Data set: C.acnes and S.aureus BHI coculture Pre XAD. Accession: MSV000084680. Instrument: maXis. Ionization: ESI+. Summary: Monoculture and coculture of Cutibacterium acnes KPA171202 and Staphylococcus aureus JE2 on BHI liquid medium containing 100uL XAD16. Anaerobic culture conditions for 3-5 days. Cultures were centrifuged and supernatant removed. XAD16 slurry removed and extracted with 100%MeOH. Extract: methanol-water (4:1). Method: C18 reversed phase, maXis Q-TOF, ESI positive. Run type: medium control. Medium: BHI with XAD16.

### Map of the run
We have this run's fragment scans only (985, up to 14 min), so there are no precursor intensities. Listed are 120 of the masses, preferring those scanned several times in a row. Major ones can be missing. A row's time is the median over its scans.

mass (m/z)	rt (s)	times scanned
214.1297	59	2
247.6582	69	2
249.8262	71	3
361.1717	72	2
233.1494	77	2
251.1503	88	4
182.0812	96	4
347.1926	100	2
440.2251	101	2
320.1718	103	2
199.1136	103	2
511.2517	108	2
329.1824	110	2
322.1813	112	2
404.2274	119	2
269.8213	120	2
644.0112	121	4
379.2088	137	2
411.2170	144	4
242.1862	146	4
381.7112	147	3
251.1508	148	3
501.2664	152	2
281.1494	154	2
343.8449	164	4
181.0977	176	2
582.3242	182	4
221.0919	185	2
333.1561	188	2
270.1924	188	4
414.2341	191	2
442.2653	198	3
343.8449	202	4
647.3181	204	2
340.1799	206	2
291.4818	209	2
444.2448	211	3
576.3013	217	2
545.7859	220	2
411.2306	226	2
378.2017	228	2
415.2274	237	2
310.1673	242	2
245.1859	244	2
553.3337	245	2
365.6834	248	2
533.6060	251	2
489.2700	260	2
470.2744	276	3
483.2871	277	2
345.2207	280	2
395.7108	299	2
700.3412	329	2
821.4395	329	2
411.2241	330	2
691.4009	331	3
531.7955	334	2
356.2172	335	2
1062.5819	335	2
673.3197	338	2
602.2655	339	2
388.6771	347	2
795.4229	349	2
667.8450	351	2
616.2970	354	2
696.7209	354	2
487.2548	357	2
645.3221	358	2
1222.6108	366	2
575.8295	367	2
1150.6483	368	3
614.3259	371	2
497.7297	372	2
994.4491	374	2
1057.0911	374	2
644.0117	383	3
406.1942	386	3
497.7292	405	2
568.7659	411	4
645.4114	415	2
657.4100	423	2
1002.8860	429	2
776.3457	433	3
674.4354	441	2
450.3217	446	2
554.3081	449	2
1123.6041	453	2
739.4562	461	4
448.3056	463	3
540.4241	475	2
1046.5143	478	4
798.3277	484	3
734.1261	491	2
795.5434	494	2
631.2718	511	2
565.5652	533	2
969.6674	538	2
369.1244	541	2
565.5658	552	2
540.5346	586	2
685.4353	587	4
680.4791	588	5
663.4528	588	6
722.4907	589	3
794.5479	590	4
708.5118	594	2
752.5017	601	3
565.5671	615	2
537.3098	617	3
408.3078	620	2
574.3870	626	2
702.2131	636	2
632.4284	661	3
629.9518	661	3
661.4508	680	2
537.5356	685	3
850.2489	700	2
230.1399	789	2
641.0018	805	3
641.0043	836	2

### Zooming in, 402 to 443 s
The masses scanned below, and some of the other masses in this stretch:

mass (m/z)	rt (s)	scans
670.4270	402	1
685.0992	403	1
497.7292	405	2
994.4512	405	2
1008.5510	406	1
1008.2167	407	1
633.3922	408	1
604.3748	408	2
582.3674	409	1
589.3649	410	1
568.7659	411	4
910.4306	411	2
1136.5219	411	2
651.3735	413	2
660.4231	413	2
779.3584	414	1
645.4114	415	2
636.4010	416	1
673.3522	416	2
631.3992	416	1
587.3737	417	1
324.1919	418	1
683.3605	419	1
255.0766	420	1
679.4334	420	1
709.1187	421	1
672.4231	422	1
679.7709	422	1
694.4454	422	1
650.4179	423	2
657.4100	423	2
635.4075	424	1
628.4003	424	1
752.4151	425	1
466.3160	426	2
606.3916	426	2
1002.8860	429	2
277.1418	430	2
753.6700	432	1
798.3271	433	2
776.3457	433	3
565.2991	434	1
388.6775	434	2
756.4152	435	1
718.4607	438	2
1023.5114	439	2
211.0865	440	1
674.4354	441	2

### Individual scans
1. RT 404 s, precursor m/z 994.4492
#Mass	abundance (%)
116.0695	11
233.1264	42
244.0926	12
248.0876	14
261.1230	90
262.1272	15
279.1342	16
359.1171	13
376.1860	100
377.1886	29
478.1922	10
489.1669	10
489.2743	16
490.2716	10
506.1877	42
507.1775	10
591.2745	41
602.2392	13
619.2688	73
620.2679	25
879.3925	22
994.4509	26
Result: Ion formula probably C47H64N9O15+.
Peak assignments:
- 994.4509 = C47H64N9O15+ (precursor)
- 261.1230 = C14H17N2O3+
- 248.0876 = C8H14N3O6+
- 244.0926 = C9H14N3O5+
- 233.1264 = C9H13N8+

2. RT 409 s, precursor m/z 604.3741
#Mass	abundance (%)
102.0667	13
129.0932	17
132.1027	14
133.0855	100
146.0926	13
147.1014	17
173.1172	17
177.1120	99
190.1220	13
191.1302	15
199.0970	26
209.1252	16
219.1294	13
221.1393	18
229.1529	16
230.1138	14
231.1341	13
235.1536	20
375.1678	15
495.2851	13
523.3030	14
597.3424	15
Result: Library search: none. Formula: undetermined. Low-mass fragments fit 132.1027 C6H14NO2+.

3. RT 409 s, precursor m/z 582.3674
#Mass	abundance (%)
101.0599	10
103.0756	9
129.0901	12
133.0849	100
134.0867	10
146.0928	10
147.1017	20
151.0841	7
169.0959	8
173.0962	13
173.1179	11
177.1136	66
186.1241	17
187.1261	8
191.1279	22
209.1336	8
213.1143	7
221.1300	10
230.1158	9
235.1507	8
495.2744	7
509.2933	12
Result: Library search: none. Formula: undetermined. Low-mass fragments fit 173.1179 C9H17O3+, 147.1017 C7H15O3+, 103.0756 C5H11O2+, 101.0599 C5H9O2+.

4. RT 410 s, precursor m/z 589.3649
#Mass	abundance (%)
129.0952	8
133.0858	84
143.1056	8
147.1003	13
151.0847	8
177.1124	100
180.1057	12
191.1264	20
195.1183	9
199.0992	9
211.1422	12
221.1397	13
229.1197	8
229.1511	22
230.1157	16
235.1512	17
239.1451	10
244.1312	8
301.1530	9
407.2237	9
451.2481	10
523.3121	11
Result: Tentatively [N-]=[N+]=NCCOCCOCCOCCOCCOCCOCCOCCOCCOCCOCCOCCO (C24H49N3O12, [M+NH4]+). A better scan would help confirm this.
Peak assignments:
- 301.1530 = C17H21N2O3+
- 221.1397 = C11H17N4O+
- 177.1124 = C8H17O4+
- 133.0858 = C6H13O3+
Candidates for C24H49N3O12 [M+NH4]+, with the chance of each:
- [N-]=[N+]=NCCOCCOCCOCCOCCOCCOCCOCCOCCOCCOCCOCCO, p=0.65
- other, p=0.35

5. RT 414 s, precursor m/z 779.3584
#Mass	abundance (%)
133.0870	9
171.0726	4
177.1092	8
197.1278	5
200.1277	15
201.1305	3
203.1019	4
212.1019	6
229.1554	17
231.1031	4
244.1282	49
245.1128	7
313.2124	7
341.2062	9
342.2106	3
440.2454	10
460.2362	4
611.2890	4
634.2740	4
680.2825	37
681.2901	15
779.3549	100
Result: Ion formula probably C37H52N6NaO11+. Another ion of the same compound would help confirm this.
Peak assignments:
- 779.3549 = C37H52N6NaO11+ (precursor)
- 200.1277 = C10H18NO3+
- 197.1278 = C10H17N2O2+

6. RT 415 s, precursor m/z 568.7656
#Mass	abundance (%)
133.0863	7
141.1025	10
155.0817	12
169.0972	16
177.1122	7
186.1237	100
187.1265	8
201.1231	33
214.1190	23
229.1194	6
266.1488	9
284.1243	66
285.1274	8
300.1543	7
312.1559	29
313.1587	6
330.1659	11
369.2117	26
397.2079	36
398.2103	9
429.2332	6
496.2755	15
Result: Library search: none. Formula: undetermined. Low-mass fragments fit 169.0972 C8H13N2O2+, 155.0817 C7H11N2O2+, 141.1025 C7H13N2O+, 133.0863 C6H13O3+.

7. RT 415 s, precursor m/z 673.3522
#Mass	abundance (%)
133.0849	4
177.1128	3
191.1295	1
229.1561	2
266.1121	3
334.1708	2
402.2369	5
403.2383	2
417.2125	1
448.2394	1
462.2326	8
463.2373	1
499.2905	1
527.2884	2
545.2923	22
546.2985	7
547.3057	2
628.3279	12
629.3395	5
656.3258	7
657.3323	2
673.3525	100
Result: Ion C31H50N6NaO9+, likely [M+Na]+ of C31H50N6O9; structure open.
Peak assignments:
- 673.3525 = C31H50N6NaO9+ (precursor)
- 656.3258 = C31H47N5NaO9+
- 629.3395 = C30H48N5NaO8+•
- 527.2884 = C28H39N4O6+
- 229.1561 = C14H22NaO+
- 191.1295 = C10H15N4+

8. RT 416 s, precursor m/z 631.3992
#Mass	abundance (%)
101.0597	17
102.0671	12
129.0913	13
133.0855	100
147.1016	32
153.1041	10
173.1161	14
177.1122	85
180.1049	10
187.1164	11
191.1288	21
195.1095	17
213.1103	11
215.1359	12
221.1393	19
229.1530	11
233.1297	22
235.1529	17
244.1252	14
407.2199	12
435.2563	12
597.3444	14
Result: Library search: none. Formula: undetermined. Low-mass fragments fit 147.1016 C7H15O3+, 129.0913 C7H13O2+, 101.0597 C5H9O2+.

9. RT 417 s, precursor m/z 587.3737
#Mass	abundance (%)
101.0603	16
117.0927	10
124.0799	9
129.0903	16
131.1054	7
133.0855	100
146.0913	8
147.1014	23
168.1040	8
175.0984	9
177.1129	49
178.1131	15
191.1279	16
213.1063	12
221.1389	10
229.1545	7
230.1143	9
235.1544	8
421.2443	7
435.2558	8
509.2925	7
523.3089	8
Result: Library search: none. Formula: undetermined. Low-mass fragments fit 101.0603 C5H9O2+.

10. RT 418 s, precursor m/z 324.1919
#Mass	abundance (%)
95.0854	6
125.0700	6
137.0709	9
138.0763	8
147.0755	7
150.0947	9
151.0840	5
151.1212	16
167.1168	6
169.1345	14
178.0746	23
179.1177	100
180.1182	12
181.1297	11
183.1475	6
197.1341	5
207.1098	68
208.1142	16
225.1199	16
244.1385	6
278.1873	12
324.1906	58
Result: Ion C16H26N3O4+, likely [M+H]+ of C16H25N3O4; structure open. A better scan would help confirm this.
Peak assignments:
- 324.1906 = C16H26N3O4+ (precursor)
- 278.1873 = C15H24N3O2+
- 179.1177 = C10H15N2O+
- 178.0746 = C9H10N2O2+•
- 169.1345 = C9H17N2O+
- 147.0755 = C5H11N2O3+
- 138.0763 = C4H12NO4+
- 137.0709 = C7H9N2O+
- 125.0700 = C6H9N2O+
- 95.0854 = C7H11+

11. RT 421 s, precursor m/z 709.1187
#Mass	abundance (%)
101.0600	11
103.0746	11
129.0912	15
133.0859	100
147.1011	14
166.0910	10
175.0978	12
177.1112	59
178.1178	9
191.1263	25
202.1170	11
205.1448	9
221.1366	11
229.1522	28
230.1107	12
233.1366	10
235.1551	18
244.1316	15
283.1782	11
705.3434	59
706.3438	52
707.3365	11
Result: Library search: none. Formula: undetermined. Low-mass fragments fit 133.0859 C6H13O3+, 129.0912 C7H13O2+, 101.0600 C5H9O2+. Possible markers: 133.0859 (polyethylene glycol unit).

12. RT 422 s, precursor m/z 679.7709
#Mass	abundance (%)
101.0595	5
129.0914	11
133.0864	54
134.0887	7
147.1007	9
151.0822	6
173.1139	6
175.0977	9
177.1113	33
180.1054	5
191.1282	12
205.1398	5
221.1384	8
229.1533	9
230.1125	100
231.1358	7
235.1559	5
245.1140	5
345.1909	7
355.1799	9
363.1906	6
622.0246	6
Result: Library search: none. Formula: undetermined. Low-mass fragments fit 133.0864 C6H13O3+, 129.0914 C7H13O2+. Possible markers: 133.0864 (polyethylene glycol unit).

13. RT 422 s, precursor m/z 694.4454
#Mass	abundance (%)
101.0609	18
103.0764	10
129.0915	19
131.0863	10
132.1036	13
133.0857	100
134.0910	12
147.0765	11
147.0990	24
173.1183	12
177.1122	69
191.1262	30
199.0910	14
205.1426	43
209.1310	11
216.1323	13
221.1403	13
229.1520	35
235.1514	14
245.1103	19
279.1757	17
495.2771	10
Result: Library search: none. Formula: undetermined. Low-mass fragments fit 147.0765 C5H11N2O3+, 131.0863 C10H11+, 129.0915 C7H13O2+.

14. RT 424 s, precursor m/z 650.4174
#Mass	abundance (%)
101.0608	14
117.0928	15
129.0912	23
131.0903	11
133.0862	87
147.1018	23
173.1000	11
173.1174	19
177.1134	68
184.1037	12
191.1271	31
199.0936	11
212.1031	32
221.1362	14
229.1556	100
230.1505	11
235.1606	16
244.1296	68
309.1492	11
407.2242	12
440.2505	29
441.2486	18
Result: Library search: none. Formula: undetermined. Low-mass fragments fit 173.1174 C9H17O3+, 147.1018 C7H15O3+, 133.0862 C6H13O3+, 129.0912 C7H13O2+. Possible markers: 133.0862 (polyethylene glycol unit).

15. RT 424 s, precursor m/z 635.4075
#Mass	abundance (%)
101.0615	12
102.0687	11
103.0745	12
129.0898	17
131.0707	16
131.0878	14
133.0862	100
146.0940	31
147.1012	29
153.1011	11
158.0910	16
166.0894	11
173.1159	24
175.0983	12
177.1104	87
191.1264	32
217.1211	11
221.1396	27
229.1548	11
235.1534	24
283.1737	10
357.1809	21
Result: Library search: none. Formula: undetermined. Low-mass fragments fit 133.0862 C6H13O3+, 131.0707 C6H11O3+. Possible markers: 133.0862 (polyethylene glycol unit).

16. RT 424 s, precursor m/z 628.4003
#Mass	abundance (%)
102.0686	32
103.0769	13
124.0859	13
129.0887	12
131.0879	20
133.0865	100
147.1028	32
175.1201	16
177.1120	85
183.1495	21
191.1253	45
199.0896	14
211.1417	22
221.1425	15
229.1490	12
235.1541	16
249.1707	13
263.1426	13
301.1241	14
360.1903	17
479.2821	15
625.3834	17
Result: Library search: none. Formula: undetermined. Low-mass fragments fit 133.0865 C6H13O3+. Possible markers: 133.0865 (polyethylene glycol unit).

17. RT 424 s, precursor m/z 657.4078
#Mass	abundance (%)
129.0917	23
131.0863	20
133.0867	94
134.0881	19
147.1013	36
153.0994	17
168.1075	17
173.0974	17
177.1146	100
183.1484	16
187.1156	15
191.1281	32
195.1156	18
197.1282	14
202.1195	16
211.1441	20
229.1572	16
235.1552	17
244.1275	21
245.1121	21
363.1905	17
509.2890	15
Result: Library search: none. Formula: undetermined. Low-mass fragments fit 133.0867 C6H13O3+, 131.0863 C10H11+, 129.0917 C7H13O2+. Possible markers: 133.0867 (polyethylene glycol unit).

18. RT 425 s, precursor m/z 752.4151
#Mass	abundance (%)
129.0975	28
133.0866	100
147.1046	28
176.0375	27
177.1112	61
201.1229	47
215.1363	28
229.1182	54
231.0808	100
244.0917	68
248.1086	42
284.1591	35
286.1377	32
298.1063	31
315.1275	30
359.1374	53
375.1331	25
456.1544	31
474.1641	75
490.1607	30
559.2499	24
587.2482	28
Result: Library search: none. Formula: undetermined. Low-mass fragments fit 133.0866 C6H13O3+. Possible markers: 133.0866 (polyethylene glycol unit).

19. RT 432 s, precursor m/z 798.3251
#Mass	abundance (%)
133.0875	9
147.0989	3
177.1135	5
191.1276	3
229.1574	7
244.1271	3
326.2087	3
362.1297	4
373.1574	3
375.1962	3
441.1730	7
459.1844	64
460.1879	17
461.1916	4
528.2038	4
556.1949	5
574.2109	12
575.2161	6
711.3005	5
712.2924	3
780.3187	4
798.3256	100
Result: Ion C35H49N7NaO13+, likely [M+Na]+ of C35H49N7O13; structure open. Another ion of the same compound would help confirm this.
Peak assignments:
- 798.3256 = C35H49N7NaO13+ (precursor)
- 780.3187 = C35H47N7NaO12+
- 711.3005 = C34H43N6O11+
- 177.1135 = C9H13N4+

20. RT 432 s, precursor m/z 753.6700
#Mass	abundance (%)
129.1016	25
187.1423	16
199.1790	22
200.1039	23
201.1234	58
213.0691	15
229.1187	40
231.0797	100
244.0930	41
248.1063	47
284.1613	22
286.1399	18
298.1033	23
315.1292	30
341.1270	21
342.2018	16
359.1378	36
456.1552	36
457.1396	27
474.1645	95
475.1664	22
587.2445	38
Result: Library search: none. Formula: undetermined.

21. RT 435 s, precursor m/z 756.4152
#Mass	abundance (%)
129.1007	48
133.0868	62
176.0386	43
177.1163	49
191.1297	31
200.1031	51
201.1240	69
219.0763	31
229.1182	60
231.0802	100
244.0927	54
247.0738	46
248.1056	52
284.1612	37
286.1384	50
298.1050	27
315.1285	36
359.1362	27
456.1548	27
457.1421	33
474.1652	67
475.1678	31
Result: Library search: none. Formula: undetermined.

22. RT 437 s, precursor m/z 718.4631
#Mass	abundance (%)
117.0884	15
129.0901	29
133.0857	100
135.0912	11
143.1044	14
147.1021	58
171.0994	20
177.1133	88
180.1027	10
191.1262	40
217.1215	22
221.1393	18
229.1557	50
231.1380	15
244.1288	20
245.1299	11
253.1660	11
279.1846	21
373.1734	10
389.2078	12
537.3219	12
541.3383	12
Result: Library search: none. Formula: undetermined. Low-mass fragments fit 147.1021 C7H15O3+, 135.0912 C8H11N2+.

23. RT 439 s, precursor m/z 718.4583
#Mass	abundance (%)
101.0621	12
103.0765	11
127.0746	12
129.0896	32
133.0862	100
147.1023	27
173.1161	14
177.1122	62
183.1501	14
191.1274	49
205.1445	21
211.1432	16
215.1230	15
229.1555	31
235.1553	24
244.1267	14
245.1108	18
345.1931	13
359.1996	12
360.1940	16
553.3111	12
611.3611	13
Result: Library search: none. Formula: undetermined. Low-mass fragments fit 147.1023 C7H15O3+, 133.0862 C6H13O3+. Possible markers: 133.0862 (polyethylene glycol unit).

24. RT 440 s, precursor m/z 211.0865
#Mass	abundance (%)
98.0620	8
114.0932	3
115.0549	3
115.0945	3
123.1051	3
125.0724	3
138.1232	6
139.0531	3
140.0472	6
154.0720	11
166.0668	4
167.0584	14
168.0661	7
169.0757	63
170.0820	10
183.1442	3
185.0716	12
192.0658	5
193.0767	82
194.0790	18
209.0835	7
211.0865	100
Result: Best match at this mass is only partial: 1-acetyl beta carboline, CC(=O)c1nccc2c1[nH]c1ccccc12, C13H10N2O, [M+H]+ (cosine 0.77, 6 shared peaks). Ranked ion formulas (unconfirmed): C13H11N2O+, score 0.94. Top candidate: [M+H]+ of C13H10N2O. Assuming C13H11N2O+: assigned product ions: 193.0767 C13H9N2+, 185.0716 C11H9N2O+, 169.0757 C11H9N2+, 115.0549 C9H7+. Mass differences fit H2O to 193.0767, C2H2O to 169.0757.

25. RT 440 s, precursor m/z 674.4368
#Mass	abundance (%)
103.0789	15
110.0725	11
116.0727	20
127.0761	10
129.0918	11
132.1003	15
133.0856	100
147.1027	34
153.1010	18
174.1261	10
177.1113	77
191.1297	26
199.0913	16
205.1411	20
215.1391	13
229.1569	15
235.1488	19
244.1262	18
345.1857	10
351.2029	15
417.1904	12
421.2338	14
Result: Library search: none. Formula: undetermined. Low-mass fragments fit 129.0918 C7H13O2+, 127.0761 C7H11O2+.

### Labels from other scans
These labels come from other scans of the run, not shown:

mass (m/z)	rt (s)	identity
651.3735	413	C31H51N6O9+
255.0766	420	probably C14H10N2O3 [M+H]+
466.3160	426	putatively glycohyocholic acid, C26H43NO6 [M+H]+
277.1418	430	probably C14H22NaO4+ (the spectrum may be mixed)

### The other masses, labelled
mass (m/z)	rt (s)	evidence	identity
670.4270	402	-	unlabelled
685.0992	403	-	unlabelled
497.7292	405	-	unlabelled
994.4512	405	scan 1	tentatively C47H64N9O15+
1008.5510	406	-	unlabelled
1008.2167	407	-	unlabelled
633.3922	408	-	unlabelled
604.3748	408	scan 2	unlabelled
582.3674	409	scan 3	unlabelled
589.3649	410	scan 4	tentatively [N-]=[N+]=NCCOCCOCCOCCOCCOCCOCCOCCOCCOCCOCCOCCO, C24H49N3O12 [M+NH4]+, usually a lab contaminant
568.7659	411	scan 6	unlabelled
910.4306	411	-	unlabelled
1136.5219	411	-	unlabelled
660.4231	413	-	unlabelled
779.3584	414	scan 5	tentatively C37H52N6NaO11+
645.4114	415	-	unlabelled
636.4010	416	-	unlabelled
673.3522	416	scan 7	probably C31H50N6O9 [M+Na]+
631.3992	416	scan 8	unlabelled
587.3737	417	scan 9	unlabelled
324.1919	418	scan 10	probably C16H25N3O4 [M+H]+
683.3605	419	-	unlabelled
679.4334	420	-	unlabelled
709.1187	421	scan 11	unlabelled
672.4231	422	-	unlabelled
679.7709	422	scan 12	unlabelled
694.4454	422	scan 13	unlabelled
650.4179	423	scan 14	unlabelled
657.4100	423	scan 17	unlabelled
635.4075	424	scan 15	unlabelled
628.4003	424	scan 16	unlabelled
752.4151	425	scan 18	unlabelled
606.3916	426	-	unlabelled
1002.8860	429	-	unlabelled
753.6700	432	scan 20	unlabelled
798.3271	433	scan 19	probably C35H49N7O13 [M+Na]+
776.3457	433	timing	probably [M+H]+ of the molecule that gives 798.3271 (C35H49N7O13)
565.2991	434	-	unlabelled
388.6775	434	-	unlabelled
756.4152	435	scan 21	unlabelled
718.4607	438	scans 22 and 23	unlabelled
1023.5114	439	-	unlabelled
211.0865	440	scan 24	unlabelled
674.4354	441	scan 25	unlabelled

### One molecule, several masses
- At 433 s, 2 masses probably come from one molecule, C35H49N7O13: 798.3271 [M+Na]+ and 776.3457 [M+H]+.